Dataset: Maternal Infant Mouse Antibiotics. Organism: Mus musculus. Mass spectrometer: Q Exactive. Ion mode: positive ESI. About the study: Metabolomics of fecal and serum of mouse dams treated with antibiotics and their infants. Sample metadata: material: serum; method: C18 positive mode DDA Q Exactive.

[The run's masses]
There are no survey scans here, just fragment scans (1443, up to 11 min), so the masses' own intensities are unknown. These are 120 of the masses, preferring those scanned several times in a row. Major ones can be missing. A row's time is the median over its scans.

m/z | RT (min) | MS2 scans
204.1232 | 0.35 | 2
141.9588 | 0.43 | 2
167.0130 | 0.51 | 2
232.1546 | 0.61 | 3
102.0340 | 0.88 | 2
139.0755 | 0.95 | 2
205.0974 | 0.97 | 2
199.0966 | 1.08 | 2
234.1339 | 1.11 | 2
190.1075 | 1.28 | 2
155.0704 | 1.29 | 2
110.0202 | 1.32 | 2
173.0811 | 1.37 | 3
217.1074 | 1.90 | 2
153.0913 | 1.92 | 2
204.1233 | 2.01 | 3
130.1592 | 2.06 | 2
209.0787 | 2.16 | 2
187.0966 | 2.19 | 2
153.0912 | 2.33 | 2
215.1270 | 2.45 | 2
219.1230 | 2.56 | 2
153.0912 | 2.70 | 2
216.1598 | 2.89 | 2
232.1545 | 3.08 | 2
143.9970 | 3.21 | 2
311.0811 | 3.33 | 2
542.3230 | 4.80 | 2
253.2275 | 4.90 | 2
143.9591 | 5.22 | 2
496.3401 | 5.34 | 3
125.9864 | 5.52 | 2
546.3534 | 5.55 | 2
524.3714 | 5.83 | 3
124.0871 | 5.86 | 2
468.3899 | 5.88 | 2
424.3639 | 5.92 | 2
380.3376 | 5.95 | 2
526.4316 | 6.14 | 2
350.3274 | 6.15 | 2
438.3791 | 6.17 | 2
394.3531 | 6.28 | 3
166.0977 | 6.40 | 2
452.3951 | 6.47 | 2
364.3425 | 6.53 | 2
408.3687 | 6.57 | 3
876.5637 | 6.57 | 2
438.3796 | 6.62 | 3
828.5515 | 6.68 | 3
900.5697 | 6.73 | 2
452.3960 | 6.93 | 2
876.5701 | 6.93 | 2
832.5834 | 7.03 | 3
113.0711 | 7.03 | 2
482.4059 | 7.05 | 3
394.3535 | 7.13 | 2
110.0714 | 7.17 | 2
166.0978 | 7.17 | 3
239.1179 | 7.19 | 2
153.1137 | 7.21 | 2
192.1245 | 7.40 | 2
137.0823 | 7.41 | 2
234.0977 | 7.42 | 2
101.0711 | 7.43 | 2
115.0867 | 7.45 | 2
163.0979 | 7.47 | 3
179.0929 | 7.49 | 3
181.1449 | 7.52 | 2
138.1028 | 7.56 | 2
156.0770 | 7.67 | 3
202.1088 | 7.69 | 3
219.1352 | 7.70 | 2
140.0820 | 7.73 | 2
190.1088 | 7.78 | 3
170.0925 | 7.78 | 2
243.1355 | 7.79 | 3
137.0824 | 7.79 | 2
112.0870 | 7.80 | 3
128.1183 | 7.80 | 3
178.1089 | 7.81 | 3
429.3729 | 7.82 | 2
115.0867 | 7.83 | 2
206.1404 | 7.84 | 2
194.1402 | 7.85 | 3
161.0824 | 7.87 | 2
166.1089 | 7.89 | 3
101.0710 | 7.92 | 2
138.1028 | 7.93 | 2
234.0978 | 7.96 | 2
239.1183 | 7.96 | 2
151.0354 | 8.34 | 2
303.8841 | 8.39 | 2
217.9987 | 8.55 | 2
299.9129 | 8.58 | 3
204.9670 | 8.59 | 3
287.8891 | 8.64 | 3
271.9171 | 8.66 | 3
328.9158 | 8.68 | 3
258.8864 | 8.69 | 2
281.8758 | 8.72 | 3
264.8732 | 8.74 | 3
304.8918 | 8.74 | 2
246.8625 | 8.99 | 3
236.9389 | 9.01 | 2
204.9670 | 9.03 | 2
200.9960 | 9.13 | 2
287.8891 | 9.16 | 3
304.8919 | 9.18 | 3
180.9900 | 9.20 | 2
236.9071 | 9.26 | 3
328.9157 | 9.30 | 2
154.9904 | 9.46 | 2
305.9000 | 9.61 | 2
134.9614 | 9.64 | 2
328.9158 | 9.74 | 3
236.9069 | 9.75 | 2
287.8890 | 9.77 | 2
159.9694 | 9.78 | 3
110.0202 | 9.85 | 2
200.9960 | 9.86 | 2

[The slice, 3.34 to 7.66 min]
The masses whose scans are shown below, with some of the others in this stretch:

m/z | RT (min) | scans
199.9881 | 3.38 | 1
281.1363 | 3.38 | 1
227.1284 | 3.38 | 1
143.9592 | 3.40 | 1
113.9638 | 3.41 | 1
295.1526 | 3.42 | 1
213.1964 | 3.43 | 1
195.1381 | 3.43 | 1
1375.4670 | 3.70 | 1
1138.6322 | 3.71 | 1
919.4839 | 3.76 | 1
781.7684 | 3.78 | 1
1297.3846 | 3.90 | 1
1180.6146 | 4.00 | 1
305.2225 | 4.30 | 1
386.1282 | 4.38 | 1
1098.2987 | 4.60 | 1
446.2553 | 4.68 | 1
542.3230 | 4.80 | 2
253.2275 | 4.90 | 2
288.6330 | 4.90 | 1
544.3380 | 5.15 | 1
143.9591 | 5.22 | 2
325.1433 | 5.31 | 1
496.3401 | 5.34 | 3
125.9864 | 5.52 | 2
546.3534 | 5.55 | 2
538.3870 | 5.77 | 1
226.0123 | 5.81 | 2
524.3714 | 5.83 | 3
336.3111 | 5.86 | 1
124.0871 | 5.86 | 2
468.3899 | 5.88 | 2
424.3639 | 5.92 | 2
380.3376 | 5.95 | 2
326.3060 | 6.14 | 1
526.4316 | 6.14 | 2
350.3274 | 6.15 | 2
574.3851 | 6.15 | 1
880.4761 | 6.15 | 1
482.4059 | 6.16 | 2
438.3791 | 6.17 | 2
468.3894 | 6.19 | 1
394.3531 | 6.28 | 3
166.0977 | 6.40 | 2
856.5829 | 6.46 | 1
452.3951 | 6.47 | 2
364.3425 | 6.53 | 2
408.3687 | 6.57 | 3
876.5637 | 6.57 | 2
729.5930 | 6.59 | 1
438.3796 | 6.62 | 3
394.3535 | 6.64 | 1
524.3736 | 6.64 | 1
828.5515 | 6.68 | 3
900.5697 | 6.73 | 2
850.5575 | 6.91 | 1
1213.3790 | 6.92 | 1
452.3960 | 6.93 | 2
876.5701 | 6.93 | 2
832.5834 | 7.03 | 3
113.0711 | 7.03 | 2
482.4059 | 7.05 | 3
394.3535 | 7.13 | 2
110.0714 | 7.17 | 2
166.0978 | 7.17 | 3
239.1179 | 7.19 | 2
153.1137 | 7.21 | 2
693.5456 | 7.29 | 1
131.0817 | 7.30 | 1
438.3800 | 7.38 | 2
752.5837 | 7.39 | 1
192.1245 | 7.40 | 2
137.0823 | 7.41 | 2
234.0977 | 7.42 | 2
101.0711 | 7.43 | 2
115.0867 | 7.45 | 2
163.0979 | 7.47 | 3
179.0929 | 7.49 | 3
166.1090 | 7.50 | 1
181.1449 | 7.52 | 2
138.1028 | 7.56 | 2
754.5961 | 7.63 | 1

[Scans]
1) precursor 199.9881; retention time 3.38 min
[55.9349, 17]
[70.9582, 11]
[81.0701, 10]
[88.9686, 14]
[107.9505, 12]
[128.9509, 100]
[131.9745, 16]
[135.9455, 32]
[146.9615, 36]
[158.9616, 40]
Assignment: Reads as inorganic or metal-containing ion.

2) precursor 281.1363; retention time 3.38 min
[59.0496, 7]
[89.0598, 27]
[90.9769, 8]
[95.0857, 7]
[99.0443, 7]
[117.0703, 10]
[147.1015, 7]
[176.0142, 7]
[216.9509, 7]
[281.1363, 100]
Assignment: C13H22NaO5+; most likely C13H22O5 as [M+Na]+. No structure assigned. Another ion of the same compound would help confirm this.
Annotated peaks:
m/z 59.0496 C3H7O+
m/z 89.0598 C4H9O2+
m/z 95.0857 C7H11+
m/z 99.0443 C5H7O2+
m/z 117.0703 C9H9+
m/z 147.1015 C7H15O3+
m/z 281.1363 C13H22NaO5+ (precursor)

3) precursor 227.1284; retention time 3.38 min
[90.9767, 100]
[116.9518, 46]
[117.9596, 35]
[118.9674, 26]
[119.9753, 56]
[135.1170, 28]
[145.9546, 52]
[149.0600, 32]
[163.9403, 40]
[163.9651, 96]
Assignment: Composition C12H19O4+; not identified further. This scan alone may not settle the call. Much of the strong signal is not assigned to this ion.

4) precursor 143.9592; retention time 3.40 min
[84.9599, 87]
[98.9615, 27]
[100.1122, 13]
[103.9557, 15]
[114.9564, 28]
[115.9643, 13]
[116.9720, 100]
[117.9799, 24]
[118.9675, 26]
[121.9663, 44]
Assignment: Reads as inorganic or metal-containing ion.

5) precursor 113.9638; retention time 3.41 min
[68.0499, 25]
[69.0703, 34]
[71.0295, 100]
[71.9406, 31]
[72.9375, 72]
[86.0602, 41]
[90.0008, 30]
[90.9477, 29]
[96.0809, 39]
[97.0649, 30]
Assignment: Formula: undetermined. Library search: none.

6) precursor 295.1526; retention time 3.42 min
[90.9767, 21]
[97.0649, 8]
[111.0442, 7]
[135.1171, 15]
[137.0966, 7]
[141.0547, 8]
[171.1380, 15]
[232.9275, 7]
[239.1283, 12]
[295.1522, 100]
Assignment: Small ions: 171.1380 C10H19O2+, 141.0547 C7H9O3+, 137.0966 C9H13O+, 135.1171 C10H15+, 111.0442 C6H7O2+, 97.0649 C6H9O+. Formula: undetermined. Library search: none.

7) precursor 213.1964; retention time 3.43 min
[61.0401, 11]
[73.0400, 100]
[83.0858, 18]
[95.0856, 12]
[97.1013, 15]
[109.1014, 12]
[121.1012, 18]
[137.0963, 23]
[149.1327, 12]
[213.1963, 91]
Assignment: C12H25N2O+; most likely C12H24N2O as [M+H]+. No structure assigned.
Annotated peaks:
m/z 73.0400 C2H5N2O+
m/z 83.0858 C6H11+
m/z 95.0856 C7H11+
m/z 97.1013 C7H13+
m/z 109.1014 C8H13+
m/z 121.1012 C9H13+
m/z 149.1327 C11H17+
m/z 213.1963 C12H25N2O+ (precursor)

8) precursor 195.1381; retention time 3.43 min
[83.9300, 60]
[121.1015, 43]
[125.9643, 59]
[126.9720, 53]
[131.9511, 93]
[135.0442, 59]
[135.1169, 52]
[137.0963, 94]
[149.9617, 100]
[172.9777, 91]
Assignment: C12H19O2+; most likely C12H18O2 as [M+H]+. No structure assigned. Much of the strong signal is not assigned to this ion.

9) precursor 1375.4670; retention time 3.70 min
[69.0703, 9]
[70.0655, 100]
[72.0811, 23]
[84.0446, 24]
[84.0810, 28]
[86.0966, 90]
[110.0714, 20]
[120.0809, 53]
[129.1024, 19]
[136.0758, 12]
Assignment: Small ions: 136.0758 C8H10NO+, 129.1024 C6H13N2O+, 120.0809 C8H10N+, 110.0714 C5H8N3+, 86.0966 C5H12N+, 84.0810 C5H10N+, 84.0446 C4H6NO+, 72.0811 C4H10N+, 70.0655 C4H8N+, 69.0703 C5H9+. Commonly read as 120.0809 (phenylalanine immonium), 110.0714 (histidine immonium), 86.0966 (leucine or isoleucine immonium), though other structures fit. Formula: undetermined. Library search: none.

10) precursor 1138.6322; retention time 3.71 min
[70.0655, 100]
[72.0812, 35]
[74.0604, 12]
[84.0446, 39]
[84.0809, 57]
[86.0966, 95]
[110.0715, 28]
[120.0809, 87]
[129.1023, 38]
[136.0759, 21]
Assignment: Small ions: 136.0759 C8H10NO+, 129.1023 C6H13N2O+, 120.0809 C8H10N+, 110.0715 C5H8N3+, 86.0966 C5H12N+, 84.0809 C5H10N+, 84.0446 C4H6NO+, 74.0604 C3H8NO+, 72.0812 C4H10N+, 70.0655 C4H8N+. Commonly read as 136.0759 (tyrosine immonium), 120.0809 (phenylalanine immonium), 110.0715 (histidine immonium), though other structures fit. Formula: undetermined. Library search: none.

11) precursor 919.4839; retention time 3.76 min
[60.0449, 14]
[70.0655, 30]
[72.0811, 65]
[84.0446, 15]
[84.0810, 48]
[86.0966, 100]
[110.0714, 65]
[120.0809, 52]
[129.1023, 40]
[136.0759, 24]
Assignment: Small ions: 136.0759 C8H10NO+, 129.1023 C6H13N2O+, 120.0809 C8H10N+, 110.0714 C5H8N3+, 86.0966 C5H12N+, 84.0810 C5H10N+, 84.0446 C4H6NO+, 72.0811 C4H10N+, 70.0655 C4H8N+, 60.0449 C2H6NO+. Commonly read as 136.0759 (tyrosine immonium), 120.0809 (phenylalanine immonium), 110.0714 (histidine immonium), though other structures fit. Formula: undetermined. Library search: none.

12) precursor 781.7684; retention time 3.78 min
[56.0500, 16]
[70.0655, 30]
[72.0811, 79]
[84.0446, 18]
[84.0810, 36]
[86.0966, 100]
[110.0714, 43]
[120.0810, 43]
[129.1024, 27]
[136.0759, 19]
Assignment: Small ions: 136.0759 C8H10NO+, 129.1024 C6H13N2O+, 120.0810 C8H10N+, 110.0714 C5H8N3+, 86.0966 C5H12N+, 84.0810 C5H10N+, 84.0446 C4H6NO+, 72.0811 C4H10N+, 70.0655 C4H8N+, 56.0500 C3H6N+. Commonly read as 136.0759 (tyrosine immonium), 120.0810 (phenylalanine immonium), 110.0714 (histidine immonium), though other structures fit. Formula: undetermined. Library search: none.

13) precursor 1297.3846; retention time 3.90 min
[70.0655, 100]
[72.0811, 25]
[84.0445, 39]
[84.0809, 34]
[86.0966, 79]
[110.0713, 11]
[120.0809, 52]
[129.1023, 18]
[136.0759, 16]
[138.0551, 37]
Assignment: Small ions: 138.0551 C7H8NO2+, 136.0759 C8H10NO+, 129.1023 C6H13N2O+, 120.0809 C8H10N+, 110.0713 C5H8N3+, 86.0966 C5H12N+, 84.0809 C5H10N+, 84.0445 C4H6NO+, 72.0811 C4H10N+, 70.0655 C4H8N+. Commonly read as 136.0759 (tyrosine immonium), 120.0809 (phenylalanine immonium), 86.0966 (leucine or isoleucine immonium), though other structures fit. Formula: undetermined. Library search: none.

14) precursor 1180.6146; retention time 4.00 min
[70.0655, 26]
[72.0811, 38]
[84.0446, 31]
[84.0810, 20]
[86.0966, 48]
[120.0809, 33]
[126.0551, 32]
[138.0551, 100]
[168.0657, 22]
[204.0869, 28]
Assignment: Small ions: 168.0657 C8H10NO3+, 138.0551 C7H8NO2+, 126.0551 C6H8NO2+, 120.0809 C8H10N+, 86.0966 C5H12N+, 84.0810 C5H10N+, 84.0446 C4H6NO+, 72.0811 C4H10N+, 70.0655 C4H8N+. Commonly read as 120.0809 (phenylalanine immonium), 86.0966 (leucine or isoleucine immonium), 84.0810 (lysine or pipecolate immonium), though other structures fit. Formula: undetermined. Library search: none.

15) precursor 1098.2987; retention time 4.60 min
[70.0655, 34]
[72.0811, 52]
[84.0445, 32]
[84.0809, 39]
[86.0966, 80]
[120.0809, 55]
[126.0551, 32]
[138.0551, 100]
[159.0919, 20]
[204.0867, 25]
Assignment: Small ions: 159.0919 C10H11N2+, 138.0551 C7H8NO2+, 126.0551 C6H8NO2+, 120.0809 C8H10N+, 86.0966 C5H12N+, 84.0809 C5H10N+, 84.0445 C4H6NO+, 72.0811 C4H10N+, 70.0655 C4H8N+. Commonly read as 159.0919 (tryptophan immonium), 120.0809 (phenylalanine immonium), 86.0966 (leucine or isoleucine immonium), though other structures fit. Formula: undetermined. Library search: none.

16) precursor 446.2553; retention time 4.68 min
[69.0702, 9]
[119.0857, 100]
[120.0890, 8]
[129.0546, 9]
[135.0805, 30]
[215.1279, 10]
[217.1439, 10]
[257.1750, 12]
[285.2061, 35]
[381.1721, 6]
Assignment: Tentative composition C25H36NO6+.
Annotated peaks:
m/z 69.0702 C5H9+
m/z 119.0857 C9H11+
m/z 129.0546 C6H9O3+
m/z 135.0805 C9H11O+
m/z 215.1279 C11H19O4+
m/z 217.1439 C11H21O4+
m/z 257.1750 C14H25O4+
m/z 285.2061 C16H29O4+

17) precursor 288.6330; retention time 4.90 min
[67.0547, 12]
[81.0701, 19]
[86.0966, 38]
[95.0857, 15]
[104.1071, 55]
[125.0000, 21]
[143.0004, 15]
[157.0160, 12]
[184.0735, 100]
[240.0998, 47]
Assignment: Small ions: 86.0966 C5H12N+, 81.0701 C6H9+, 67.0547 C5H7+. Formula: undetermined. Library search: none.

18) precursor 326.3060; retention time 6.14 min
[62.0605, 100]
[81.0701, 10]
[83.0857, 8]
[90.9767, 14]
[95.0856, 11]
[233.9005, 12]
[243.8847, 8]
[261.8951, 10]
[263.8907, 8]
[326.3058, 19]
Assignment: NAE 18:1, C20H39NO2, [M+H]+; N-acylethanolamine by its class-specific fragments.
Annotated peaks:
m/z 62.0605 C2H8NO+
m/z 81.0701 C6H9+
m/z 83.0857 C6H11+
m/z 95.0856 C7H11+
m/z 326.3058 C20H40NO2+ (precursor)

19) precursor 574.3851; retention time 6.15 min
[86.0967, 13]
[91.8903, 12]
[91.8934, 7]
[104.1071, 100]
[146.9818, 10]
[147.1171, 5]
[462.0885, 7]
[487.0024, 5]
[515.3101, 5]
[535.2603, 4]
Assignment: C28H58NNaO7P+; most likely C28H58NO7P as [M+Na]+. No structure assigned.
Annotated peaks:
m/z 86.0967 C5H12N+
m/z 104.1071 C5H14NO+
m/z 146.9818 C2H5NaO4P+
m/z 147.1171 C11H15+
m/z 515.3101 C25H49NaO7P+

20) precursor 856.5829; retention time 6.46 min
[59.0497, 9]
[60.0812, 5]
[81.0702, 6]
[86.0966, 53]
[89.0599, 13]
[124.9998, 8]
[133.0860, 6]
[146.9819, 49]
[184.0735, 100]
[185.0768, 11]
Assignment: Lipid PC 42:9 (C50H82NO8P, [M+H]+); chains and positions are not fixed.
Annotated peaks:
m/z 59.0497 C3H7O+
m/z 60.0812 C3H10N+
m/z 81.0702 C6H9+
m/z 86.0966 C5H12N+
m/z 124.9998 C2H6O4P+
m/z 184.0735 C5H15NO4P+

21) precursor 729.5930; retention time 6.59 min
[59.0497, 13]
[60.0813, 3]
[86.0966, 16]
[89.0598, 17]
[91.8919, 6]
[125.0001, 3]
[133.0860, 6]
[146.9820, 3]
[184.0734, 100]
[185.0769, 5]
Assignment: Lipid SM 36:2;O2 (C41H81N2O6P, [M+H]+); chains and positions are not fixed.
Annotated peaks:
m/z 59.0497 C3H7O+
m/z 86.0966 C5H12N+
m/z 184.0734 C5H15NO4P+

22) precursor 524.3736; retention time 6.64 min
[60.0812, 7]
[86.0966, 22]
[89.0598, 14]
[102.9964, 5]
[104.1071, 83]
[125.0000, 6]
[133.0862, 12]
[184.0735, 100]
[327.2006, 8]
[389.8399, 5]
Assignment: Composition C26H55NO7P+; not identified further. Class: Glycerophospholipids.
Annotated peaks:
m/z 60.0812 C3H10N+
m/z 86.0966 C5H12N+
m/z 104.1071 C5H14NO+
m/z 125.0000 C2H6O4P+
m/z 184.0735 C5H15NO4P+

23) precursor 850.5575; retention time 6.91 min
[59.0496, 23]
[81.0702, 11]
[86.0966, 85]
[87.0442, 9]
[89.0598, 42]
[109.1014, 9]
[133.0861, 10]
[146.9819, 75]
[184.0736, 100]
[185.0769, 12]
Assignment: Small ions: 133.0861 C6H13O3+, 109.1014 C8H13+, 89.0598 C4H9O2+, 87.0442 C4H7O2+, 86.0966 C5H12N+, 81.0702 C6H9+, 59.0496 C3H7O+. Commonly read as 89.0598 (polyethylene glycol unit), though other structures fit. Formula: undetermined. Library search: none.

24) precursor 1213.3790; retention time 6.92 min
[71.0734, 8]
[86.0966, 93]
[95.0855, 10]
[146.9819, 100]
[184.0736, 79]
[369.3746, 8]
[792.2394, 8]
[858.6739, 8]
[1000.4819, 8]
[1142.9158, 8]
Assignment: Small ions: 95.0855 C7H11+, 86.0966 C5H12N+. Formula: undetermined. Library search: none.

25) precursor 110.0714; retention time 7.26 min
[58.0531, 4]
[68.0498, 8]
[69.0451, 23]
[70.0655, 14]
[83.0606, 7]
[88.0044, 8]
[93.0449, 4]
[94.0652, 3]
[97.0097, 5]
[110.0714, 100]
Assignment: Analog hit: Betazole | NCCc1cc[nH]n1 | [M+H]+ | delta -2.0157 | -H2. So [M+H]+ of C5H7N3. The formula is firmer than the structure.
Annotated peaks:
m/z 68.0498 C4H6N+
m/z 69.0451 C3H5N2+
m/z 70.0655 C4H8N+
m/z 83.0606 C4H7N2+
m/z 93.0449 C5H5N2+
m/z 110.0714 C5H8N3+ (precursor)

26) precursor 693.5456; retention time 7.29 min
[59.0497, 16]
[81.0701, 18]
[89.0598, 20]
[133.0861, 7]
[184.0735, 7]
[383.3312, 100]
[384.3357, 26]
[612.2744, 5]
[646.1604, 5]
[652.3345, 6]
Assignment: Tentative composition C45H73O5+.
Annotated peaks:
m/z 59.0497 C3H7O+
m/z 81.0701 C6H9+
m/z 383.3312 C27H43O+

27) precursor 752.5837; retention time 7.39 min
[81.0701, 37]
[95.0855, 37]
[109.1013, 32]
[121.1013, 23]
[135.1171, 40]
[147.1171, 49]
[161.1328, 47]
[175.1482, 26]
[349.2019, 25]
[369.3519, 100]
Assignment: Formula candidates: C47H78NO6+ 0.64. Under C47H78NO6+: fragments: 369.3519 C27H45+, 349.2019 C20H29O5+, 175.1482 C13H19+, 161.1328 C12H17+, 147.1171 C11H15+, 135.1171 C10H15+, 121.1013 C9H13+, 109.1013 C8H13+, 95.0855 C7H11+, 81.0701 C6H9+. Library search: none.

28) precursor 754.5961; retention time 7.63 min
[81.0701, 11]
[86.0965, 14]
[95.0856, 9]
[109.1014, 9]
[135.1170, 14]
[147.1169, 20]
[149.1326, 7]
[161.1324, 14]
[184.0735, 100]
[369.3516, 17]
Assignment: Small ions: 161.1324 C12H17+, 149.1326 C11H17+, 147.1169 C11H15+, 135.1170 C10H15+, 109.1014 C8H13+, 95.0856 C7H11+, 86.0965 C5H12N+, 81.0701 C6H9+. Formula candidates: C40H85NO9P+ 0.32. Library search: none.

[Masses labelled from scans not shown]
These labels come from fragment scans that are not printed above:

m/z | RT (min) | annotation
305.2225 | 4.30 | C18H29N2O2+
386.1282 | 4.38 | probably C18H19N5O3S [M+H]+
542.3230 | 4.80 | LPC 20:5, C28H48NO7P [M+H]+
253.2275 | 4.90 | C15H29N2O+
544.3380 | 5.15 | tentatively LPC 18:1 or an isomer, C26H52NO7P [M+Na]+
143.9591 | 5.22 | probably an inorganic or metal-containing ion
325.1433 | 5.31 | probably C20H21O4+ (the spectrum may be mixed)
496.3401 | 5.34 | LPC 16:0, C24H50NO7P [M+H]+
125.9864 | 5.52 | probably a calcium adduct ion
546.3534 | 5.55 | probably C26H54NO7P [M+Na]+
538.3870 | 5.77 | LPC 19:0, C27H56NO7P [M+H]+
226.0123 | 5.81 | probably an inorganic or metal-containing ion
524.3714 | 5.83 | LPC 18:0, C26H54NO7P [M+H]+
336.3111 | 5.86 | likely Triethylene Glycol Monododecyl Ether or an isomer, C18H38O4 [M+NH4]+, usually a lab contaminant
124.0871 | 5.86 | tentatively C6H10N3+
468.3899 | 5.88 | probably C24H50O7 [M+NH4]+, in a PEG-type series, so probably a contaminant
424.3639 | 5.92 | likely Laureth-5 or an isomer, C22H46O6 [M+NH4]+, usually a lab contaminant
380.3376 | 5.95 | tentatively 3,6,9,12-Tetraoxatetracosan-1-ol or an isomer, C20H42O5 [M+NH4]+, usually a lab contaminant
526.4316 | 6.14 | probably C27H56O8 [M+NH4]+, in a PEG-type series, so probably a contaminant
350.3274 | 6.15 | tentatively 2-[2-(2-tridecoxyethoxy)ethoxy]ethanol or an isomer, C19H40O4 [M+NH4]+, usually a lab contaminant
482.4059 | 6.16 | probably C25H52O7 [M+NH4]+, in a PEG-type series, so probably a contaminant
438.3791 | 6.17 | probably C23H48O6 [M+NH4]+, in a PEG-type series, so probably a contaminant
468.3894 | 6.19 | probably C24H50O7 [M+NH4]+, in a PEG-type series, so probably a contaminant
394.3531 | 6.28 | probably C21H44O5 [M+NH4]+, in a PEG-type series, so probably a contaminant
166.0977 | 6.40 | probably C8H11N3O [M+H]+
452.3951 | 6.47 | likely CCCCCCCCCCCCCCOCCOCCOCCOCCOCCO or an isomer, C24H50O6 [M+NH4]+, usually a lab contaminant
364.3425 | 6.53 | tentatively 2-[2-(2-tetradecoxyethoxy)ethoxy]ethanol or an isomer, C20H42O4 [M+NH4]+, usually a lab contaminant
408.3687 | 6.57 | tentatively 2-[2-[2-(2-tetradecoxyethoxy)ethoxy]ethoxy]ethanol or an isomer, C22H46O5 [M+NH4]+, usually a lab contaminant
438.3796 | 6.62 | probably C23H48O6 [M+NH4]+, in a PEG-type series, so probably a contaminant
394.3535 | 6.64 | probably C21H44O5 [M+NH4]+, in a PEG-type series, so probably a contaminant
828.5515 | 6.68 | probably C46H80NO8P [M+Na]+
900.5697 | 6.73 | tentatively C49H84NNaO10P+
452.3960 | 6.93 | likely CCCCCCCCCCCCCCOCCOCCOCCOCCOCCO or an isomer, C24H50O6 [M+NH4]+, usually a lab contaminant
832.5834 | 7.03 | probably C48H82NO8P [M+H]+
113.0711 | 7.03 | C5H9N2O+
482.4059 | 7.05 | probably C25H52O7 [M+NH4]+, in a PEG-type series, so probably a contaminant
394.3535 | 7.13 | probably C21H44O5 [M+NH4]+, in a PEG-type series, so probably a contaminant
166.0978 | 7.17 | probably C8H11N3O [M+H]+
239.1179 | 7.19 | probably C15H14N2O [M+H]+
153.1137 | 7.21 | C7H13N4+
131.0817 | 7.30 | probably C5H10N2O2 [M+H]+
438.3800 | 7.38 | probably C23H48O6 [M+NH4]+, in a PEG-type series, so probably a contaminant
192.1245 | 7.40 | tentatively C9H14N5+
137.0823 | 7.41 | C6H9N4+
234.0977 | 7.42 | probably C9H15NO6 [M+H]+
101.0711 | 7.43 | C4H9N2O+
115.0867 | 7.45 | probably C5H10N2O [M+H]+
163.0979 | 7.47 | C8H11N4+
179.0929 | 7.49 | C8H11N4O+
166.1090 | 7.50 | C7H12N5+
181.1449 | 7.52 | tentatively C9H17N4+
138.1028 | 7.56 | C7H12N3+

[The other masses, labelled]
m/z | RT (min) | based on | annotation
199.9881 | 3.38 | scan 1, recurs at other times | probably an inorganic or metal-containing ion (perhaps background, or a peak's tail)
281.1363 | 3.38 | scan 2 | probably C13H22O5 [M+Na]+
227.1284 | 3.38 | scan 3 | probably C12H19O4+ (the spectrum may be mixed)
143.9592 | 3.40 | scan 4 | probably an inorganic or metal-containing ion
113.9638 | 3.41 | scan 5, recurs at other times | unassigned (perhaps background, or a peak's tail)
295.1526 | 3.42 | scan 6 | unassigned
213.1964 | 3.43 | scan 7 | probably C12H24N2O [M+H]+
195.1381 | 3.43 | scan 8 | probably C12H18O2 [M+H]+ (the spectrum may be mixed)
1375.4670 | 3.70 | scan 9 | unassigned
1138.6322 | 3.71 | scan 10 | unassigned
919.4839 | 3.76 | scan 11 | unassigned
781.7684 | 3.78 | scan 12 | unassigned
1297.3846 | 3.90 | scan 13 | unassigned
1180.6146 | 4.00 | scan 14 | unassigned
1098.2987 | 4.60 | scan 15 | unassigned
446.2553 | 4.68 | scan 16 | tentatively C25H36NO6+
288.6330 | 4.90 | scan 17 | unassigned
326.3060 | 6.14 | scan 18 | NAE 18:1, C20H39NO2 [M+H]+
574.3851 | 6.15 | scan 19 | probably C28H58NO7P [M+Na]+
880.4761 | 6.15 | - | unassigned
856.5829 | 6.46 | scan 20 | PC 42:9, C50H82NO8P [M+H]+
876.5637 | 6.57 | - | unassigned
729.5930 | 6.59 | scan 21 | SM 36:2;O2, C41H81N2O6P [M+H]+
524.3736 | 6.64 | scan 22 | C26H55NO7P+
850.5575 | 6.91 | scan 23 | unassigned
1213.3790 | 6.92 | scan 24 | unassigned
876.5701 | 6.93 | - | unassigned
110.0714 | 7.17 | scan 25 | probably C5H7N3 [M+H]+
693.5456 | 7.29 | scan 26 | tentatively C45H73O5+
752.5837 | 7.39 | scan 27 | unassigned
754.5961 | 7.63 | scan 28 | unassigned